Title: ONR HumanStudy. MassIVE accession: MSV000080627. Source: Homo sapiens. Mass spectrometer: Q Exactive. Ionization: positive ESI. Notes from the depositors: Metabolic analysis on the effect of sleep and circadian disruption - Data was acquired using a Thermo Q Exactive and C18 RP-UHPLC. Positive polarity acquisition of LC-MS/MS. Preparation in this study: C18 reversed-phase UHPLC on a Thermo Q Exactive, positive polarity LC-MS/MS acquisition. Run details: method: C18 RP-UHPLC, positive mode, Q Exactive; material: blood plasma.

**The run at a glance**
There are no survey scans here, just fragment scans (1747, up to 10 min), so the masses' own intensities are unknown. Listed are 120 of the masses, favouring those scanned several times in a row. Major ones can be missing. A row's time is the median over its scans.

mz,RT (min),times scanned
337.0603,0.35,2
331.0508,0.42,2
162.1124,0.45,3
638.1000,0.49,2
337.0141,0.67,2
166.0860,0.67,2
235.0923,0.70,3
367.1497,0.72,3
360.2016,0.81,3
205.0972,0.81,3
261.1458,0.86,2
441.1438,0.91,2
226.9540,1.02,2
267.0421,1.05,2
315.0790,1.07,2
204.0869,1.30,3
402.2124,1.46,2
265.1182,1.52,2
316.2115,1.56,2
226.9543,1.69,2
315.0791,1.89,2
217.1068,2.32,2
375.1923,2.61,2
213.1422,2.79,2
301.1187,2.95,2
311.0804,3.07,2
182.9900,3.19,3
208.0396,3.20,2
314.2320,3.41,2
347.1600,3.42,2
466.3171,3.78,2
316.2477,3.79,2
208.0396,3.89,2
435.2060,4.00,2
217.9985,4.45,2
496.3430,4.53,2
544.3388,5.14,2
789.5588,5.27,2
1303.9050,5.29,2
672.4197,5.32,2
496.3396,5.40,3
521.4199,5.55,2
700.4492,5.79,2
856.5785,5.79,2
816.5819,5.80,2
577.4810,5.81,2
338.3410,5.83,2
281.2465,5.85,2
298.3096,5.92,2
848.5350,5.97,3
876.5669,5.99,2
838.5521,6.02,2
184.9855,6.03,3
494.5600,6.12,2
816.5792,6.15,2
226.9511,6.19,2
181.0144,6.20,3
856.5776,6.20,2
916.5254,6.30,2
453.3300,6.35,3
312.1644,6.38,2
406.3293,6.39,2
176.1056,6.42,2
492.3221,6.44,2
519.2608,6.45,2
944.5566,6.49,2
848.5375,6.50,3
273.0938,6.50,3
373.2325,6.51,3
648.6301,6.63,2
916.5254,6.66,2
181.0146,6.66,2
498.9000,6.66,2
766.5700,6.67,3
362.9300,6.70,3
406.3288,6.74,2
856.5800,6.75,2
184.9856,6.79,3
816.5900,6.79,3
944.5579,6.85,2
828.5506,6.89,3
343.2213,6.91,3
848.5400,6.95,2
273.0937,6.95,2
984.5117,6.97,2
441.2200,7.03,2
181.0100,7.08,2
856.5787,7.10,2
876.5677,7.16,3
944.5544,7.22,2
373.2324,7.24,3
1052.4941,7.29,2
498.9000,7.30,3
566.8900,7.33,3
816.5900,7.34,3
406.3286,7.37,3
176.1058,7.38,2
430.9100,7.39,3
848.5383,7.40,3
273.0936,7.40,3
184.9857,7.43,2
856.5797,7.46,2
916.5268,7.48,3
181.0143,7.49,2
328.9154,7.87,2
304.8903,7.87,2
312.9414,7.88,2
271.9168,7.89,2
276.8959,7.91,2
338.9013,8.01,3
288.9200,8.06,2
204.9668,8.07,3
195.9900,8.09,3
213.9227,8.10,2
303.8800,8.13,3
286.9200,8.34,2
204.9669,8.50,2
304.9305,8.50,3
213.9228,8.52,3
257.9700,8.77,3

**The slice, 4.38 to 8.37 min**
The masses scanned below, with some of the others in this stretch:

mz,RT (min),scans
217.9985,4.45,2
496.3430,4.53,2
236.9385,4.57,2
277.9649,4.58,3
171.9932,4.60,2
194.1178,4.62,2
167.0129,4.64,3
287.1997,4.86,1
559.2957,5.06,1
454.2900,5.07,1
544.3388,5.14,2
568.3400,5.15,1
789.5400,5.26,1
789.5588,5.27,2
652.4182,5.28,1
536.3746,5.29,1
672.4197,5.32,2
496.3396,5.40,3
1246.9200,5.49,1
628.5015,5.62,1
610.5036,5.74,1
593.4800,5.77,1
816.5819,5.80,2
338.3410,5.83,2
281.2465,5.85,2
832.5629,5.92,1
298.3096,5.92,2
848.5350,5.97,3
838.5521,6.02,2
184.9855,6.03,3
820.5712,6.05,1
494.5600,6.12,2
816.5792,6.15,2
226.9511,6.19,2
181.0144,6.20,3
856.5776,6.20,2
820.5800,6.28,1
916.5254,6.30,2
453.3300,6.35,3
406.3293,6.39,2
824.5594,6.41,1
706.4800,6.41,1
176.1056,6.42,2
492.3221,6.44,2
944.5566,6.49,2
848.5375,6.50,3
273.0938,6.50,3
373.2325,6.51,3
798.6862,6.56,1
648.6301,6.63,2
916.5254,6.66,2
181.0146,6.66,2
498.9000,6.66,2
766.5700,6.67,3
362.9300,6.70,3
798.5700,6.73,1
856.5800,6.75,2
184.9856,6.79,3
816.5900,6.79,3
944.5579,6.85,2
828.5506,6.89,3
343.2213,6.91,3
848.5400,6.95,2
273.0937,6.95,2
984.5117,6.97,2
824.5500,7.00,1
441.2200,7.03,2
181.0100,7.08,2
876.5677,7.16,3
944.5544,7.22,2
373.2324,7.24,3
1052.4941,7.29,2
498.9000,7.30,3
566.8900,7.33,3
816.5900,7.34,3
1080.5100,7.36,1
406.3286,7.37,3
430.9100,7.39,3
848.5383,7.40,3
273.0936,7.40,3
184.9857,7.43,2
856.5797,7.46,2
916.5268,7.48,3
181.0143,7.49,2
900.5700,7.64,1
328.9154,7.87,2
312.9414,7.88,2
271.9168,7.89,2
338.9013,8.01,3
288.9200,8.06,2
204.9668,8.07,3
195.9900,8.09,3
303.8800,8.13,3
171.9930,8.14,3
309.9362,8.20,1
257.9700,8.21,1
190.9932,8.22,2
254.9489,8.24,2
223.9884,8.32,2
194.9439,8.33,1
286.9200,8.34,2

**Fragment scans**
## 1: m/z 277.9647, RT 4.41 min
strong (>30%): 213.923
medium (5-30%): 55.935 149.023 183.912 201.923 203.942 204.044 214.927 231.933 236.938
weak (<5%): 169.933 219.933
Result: Reads as inorganic or metal-containing ion. Confidence 0.80.

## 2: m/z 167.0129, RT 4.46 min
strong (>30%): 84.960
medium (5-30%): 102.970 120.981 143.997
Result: Reads as inorganic or metal-containing ion. Confidence 0.80.

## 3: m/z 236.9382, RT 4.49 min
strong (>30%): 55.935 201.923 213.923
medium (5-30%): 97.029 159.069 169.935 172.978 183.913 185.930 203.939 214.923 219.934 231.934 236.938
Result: Reads as inorganic or metal-containing ion. Confidence 0.80.

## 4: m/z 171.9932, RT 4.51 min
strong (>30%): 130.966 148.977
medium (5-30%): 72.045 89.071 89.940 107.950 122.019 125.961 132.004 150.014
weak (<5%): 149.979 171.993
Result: Reads as inorganic or metal-containing ion. Confidence 0.80.

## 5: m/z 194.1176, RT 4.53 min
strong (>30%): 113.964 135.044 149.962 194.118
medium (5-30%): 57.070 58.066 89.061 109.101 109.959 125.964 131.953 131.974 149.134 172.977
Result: Ion formula probably C11H16NO2+.

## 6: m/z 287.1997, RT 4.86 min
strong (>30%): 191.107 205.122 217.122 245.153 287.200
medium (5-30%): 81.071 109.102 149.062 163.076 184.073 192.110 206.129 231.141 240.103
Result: Composition C19H27O2+; not identified further. Confidence 0.99. Likely class: Prenol lipids.
Assigned peaks:
  287.200 C19H27O2+ precursor
  245.153 C16H21O2+ loss of C3H6
  217.122 C14H17O2+ loss of C5H10
  206.129 C13H18O2+•
  205.122 C13H17O2+ loss of C6H10
  191.107 C12H15O2+ loss of C7H12
  163.076 C10H11O2+ loss of C9H16
  81.071 C6H9+

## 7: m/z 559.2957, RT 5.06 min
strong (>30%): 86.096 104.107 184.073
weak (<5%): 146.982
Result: Low-mass fragments fit 104.107 C5H14NO+, 86.096 C5H12N+. Commonly read as 104.107 (choline), though other structures fit.

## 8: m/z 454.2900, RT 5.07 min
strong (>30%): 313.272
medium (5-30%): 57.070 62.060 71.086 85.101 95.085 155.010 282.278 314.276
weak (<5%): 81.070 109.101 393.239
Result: C21H44NO7P, seen as [M+H]+: LPE 16:0. Compound class: lysophosphatidylethanolamine.
Assigned peaks:
  393.239 C19H38O6P+ loss of C2H7NO
  313.272 C19H37O3+ loss of C2H8NO4P
  282.278 C18H36NO+ loss of C3H9O6P
  155.010 C3H8O5P+
  109.101 C8H13+
  95.085 C7H11+
  85.101 C6H13+
  81.070 C6H9+
  71.086 C5H11+
  62.060 C2H8NO+
  57.070 C4H9+

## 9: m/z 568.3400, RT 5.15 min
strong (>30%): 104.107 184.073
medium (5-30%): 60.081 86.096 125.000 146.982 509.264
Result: A weak lead: LPC 22:6, C30H50NO7P, [M+H]+. Confidence 0.55.
Assigned peaks:
  509.264 C27H42O7P+ loss of C3H9N
  184.073 C5H15NO4P+
  125.000 C2H6O4P+
  104.107 C5H14NO+
  86.096 C5H12N+
  60.081 C3H10N+

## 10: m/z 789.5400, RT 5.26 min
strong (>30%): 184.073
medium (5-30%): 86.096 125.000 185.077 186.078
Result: Ion formula probably C42H79NO10P+. What was isolated is the M+1 isotope of that ion. Confidence 0.60.

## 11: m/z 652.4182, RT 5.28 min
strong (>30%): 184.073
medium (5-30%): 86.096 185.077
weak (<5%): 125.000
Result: Composition C32H63NO10P+; not identified further. Confidence 0.99. Likely class: Glycerophospholipids.
Assigned peaks:
  184.073 C5H15NO4P+
  125.000 C2H6O4P+
  86.096 C5H12N+

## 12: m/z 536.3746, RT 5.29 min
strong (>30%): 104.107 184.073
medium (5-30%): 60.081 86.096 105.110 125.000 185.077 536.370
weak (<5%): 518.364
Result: C27H55NO7P+; most likely C27H54NO7P as [M+H]+. No structure assigned. Confidence 0.97. Likely class: Glycerophospholipids.
Chance of each structure for C27H54NO7P [M+H]+:
  CCCCCCC1CC1CCCCCCCCCC(=O)OCC(O)COP(=O)([O-])OCC[N+](C)(C)C (0.13)
  other (0.87)
Assigned peaks:
  536.370 C27H55NO7P+ precursor
  518.364 C27H53NO6P+ loss of H2O
  184.073 C5H15NO4P+
  125.000 C2H6O4P+
  104.107 C5H14NO+
  86.096 C5H12N+
  60.081 C3H10N+

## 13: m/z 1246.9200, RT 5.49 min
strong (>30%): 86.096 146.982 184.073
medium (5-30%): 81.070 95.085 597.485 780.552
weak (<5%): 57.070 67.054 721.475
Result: Low-mass fragments fit 95.085 C7H11+, 86.096 C5H12N+, 81.070 C6H9+.

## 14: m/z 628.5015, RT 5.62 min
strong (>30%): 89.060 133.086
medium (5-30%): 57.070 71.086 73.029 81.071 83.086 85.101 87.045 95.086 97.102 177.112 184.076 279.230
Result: C32H70NO10+; most likely C32H66O10 as [M+NH4]+. No structure assigned. Confidence 0.94. Likely class: Organooxygen compounds.
Chance of each structure for C32H66O10 [M+NH4]+:
  CCCCCCCCCCCCCCOCCOCCOCCOCCOCCOCCOCCOCCOCCO (0.50)
  other (0.50)
Assigned peaks:
  279.230 C18H31O2+
  184.076 C12H10NO+
  177.112 C8H17O4+
  133.086 C6H13O3+
  97.102 C7H13+
  95.086 C7H11+
  89.060 C4H9O2+
  87.045 C4H7O2+
  85.101 C6H13+
  83.086 C6H11+
  81.071 C6H9+
  73.029 C3H5O2+
  71.086 C5H11+
  57.070 C4H9+

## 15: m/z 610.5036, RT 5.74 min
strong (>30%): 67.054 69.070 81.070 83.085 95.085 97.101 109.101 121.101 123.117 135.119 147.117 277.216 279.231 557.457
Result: Composition C36H68NO6+; not identified further. Confidence 0.92.
Assigned peaks:
  557.457 C36H61O4+ loss of 2 H2O + NH3
  279.231 C18H31O2+
  277.216 C18H29O2+
  147.117 C11H15+
  123.117 C9H15+
  121.101 C9H13+
  109.101 C8H13+
  97.101 C7H13+
  95.085 C7H11+
  83.085 C6H11+
  81.070 C6H9+
  69.070 C5H9+
  67.054 C5H7+

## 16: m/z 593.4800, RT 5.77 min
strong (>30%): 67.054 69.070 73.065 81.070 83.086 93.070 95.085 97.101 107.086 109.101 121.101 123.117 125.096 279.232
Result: Composition C36H65O6+; not identified further. Confidence 0.99. Likely class: Fatty Acyls.
Assigned peaks:
  279.232 C18H31O2+
  125.096 C8H13O+
  123.117 C9H15+
  121.101 C9H13+
  109.101 C8H13+
  107.086 C8H11+
  97.101 C7H13+
  95.085 C7H11+
  93.070 C7H9+
  83.086 C6H11+
  81.070 C6H9+
  73.065 C4H9O+
  69.070 C5H9+
  67.054 C5H7+

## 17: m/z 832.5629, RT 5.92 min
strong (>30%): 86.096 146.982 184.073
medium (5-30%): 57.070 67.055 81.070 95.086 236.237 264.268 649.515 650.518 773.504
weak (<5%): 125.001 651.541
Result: Low-mass fragments fit 95.086 C7H11+, 86.096 C5H12N+, 81.070 C6H9+, 67.055 C5H7+, 57.070 C4H9+.

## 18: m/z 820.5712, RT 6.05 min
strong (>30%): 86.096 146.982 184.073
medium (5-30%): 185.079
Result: Ion formula probably C43H83NO11P+. Confidence 0.63. Likely class: Glycerophospholipids.
Assigned peaks:
  184.073 C5H15NO4P+
  86.096 C5H12N+

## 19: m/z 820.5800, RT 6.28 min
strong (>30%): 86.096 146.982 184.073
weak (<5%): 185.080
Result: C47H83NO8P+; most likely C47H82NO8P as [M+H]+. No structure assigned. Confidence 0.92. Likely class: Glycerophospholipids.
Assigned peaks:
  185.080 C9H13O4+
  184.073 C5H15NO4P+
  86.096 C5H12N+

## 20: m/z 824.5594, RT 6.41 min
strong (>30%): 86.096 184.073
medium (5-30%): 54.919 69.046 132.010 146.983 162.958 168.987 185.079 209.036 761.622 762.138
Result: Low-mass fragments fit 86.096 C5H12N+, 69.046 C3H5N2+.

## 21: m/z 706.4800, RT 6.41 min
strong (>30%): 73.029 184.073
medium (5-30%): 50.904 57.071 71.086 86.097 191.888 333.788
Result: Level 3: PC O-32:7 | C40H68NO7P | [M+H]+.
Assigned peaks:
  184.073 C5H15NO4P+
  86.097 C5H12N+
  73.029 C3H5O2+
  71.086 C5H11+
  57.071 C4H9+

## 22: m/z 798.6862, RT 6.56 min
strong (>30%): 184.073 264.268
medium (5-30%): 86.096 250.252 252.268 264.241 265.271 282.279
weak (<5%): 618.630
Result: Lipid: HexCer 18:1;O2/23:0 (C47H91NO8, [M+H]+).
Assigned peaks:
  282.279 C18H36NO+
  264.268 C18H34N+
  252.268 C17H34N+
  250.252 C17H32N+

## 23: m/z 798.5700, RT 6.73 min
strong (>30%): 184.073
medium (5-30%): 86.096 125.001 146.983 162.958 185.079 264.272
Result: C44H81NO9P+; most likely C44H80NO9P as [M+H]+. No structure assigned. A better scan would help confirm this. Confidence 0.78.
Assigned peaks:
  184.073 C5H15NO4P+
  146.983 C4H4O4P+
  86.096 C5H12N+

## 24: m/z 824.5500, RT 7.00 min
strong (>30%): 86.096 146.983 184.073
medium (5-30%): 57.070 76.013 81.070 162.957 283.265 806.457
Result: Low-mass fragments fit 86.096 C5H12N+, 81.070 C6H9+, 57.070 C4H9+.

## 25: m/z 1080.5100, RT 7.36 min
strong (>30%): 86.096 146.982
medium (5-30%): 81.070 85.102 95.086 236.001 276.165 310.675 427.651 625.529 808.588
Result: Low-mass fragments fit 95.086 C7H11+, 86.096 C5H12N+, 85.102 C6H13+, 81.070 C6H9+. Commonly read as 86.096 (leucine or isoleucine immonium), though other structures fit.

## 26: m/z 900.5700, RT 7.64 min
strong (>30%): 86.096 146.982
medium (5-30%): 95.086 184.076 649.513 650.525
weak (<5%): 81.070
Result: Composition C49H84NNaO10P+; not identified further. This ion alone may not settle the call. Confidence 0.92.
Assigned peaks:
  184.076 C12H10NO+
  146.982 C2H5NaO4P+
  95.086 C7H11+
  86.096 C5H12N+
  81.070 C6H9+

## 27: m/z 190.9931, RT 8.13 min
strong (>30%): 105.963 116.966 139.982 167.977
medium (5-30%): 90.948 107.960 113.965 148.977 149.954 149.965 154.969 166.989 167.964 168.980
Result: Reads as inorganic or metal-containing ion. Confidence 0.80.

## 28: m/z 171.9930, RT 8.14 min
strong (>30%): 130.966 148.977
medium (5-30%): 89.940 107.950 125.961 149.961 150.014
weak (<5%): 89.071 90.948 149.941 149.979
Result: Reads as inorganic or metal-containing ion. Confidence 0.80.

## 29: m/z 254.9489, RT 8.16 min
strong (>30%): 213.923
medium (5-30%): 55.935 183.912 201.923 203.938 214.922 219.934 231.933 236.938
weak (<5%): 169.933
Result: Reads as inorganic or metal-containing ion. Confidence 0.80.

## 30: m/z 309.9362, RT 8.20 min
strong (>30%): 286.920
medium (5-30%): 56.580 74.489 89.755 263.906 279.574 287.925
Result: Reads as inorganic or metal-containing ion. A better scan would help confirm this. Confidence 0.78.

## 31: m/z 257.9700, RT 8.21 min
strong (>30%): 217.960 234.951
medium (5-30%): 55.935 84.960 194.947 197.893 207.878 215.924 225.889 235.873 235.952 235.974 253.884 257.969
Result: Reads as inorganic or metal-containing ion. Confidence 0.80.

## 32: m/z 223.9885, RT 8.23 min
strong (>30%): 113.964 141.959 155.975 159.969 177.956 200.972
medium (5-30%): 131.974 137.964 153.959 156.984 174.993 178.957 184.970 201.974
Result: Reads as inorganic or metal-containing ion. Confidence 0.80.

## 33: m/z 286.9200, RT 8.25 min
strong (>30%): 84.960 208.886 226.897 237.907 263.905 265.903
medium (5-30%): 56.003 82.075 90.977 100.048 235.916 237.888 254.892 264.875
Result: Reads as inorganic or metal-containing ion. Confidence 0.80.

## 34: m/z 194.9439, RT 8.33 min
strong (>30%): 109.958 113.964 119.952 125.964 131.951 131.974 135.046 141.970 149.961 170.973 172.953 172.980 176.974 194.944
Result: Reads as inorganic or metal-containing ion. Confidence 0.80.

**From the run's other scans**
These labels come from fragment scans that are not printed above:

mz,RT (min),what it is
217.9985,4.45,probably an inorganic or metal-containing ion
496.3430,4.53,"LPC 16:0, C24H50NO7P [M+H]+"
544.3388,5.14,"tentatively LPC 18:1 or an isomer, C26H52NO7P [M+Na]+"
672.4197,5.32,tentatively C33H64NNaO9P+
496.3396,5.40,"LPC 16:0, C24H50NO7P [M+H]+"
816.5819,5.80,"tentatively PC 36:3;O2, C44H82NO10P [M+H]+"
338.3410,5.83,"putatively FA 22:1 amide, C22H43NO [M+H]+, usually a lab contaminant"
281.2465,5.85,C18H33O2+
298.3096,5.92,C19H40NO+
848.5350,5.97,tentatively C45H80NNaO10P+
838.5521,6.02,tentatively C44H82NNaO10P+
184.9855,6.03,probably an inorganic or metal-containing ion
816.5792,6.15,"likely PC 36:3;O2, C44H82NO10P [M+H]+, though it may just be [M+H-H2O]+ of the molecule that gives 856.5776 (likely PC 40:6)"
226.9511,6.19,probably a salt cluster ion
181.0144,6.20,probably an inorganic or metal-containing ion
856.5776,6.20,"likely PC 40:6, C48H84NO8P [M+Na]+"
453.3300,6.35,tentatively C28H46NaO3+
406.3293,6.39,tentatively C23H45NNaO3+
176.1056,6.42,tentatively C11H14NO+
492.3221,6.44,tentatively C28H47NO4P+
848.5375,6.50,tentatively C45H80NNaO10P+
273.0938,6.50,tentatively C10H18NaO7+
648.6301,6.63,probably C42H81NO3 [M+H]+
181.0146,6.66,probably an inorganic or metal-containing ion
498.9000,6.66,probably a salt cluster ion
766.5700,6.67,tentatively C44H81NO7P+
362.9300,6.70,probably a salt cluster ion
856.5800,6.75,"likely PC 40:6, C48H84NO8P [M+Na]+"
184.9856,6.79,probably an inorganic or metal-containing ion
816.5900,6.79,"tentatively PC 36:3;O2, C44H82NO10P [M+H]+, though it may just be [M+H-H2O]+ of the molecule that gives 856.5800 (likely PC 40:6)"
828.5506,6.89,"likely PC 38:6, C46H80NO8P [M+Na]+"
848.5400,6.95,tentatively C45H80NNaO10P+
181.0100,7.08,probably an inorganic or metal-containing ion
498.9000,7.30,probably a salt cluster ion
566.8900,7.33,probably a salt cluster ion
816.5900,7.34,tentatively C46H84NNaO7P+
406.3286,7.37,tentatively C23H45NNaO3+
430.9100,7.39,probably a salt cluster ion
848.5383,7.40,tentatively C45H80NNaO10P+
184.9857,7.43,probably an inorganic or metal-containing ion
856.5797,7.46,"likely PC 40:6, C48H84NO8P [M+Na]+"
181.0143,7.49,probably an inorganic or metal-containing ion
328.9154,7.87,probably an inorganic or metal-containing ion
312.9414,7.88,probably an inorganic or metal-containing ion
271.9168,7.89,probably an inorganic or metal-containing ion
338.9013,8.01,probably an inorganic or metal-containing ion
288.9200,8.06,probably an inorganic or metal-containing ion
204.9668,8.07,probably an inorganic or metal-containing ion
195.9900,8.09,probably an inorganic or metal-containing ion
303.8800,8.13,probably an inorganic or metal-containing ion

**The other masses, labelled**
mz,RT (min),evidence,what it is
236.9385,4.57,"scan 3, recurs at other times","probably an inorganic or metal-containing ion (perhaps background, or a peak's tail)"
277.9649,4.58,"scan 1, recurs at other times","probably an inorganic or metal-containing ion (perhaps background, or a peak's tail)"
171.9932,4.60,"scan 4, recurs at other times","probably an inorganic or metal-containing ion (perhaps background, or a peak's tail)"
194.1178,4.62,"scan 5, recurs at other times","tentatively C11H16NO2+ (perhaps background, or a peak's tail)"
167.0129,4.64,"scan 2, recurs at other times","probably an inorganic or metal-containing ion (perhaps background, or a peak's tail)"
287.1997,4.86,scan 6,C19H27O2+
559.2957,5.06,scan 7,unassigned
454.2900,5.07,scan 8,"putatively LPE 16:0, C21H44NO7P [M+H]+"
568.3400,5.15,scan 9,"tentatively LPC 22:6, C30H50NO7P [M+H]+"
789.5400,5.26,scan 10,perhaps an isotope peak of C42H79NO10P+
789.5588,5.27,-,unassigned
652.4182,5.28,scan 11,C32H63NO10P+
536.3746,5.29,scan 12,probably C27H54NO7P [M+H]+
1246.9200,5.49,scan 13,unassigned
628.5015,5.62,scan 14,probably C32H66O10 [M+NH4]+
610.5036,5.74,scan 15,C36H68NO6+
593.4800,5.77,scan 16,C36H65O6+
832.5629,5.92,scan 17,unassigned
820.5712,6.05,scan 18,tentatively C43H83NO11P+
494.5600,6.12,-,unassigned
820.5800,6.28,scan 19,probably C47H82NO8P [M+H]+
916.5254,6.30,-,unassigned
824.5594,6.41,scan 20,unassigned
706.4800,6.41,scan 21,"PC O-32:7, C40H68NO7P [M+H]+"
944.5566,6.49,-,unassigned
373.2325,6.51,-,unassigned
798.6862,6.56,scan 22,"HexCer 18:1;O2/23:0, C47H91NO8 [M+H]+"
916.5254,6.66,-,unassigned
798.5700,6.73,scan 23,probably C44H80NO9P [M+H]+
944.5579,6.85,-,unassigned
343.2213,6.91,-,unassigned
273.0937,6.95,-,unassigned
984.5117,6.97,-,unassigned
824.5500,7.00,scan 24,unassigned
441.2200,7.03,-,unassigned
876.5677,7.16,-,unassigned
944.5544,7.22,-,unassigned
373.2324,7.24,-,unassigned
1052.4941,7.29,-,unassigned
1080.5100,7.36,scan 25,unassigned
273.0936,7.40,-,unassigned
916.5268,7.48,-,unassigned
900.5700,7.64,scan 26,probably C49H84NNaO10P+
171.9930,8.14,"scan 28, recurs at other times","probably an inorganic or metal-containing ion (perhaps background, or a peak's tail)"
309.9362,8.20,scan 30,probably an inorganic or metal-containing ion
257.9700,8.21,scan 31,probably an inorganic or metal-containing ion
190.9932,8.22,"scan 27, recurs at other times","probably an inorganic or metal-containing ion (perhaps background, or a peak's tail)"
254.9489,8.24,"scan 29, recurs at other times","probably an inorganic or metal-containing ion (perhaps background, or a peak's tail)"
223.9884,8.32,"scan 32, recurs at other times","probably an inorganic or metal-containing ion (perhaps background, or a peak's tail)"
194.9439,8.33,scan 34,probably an inorganic or metal-containing ion
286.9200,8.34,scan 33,probably an inorganic or metal-containing ion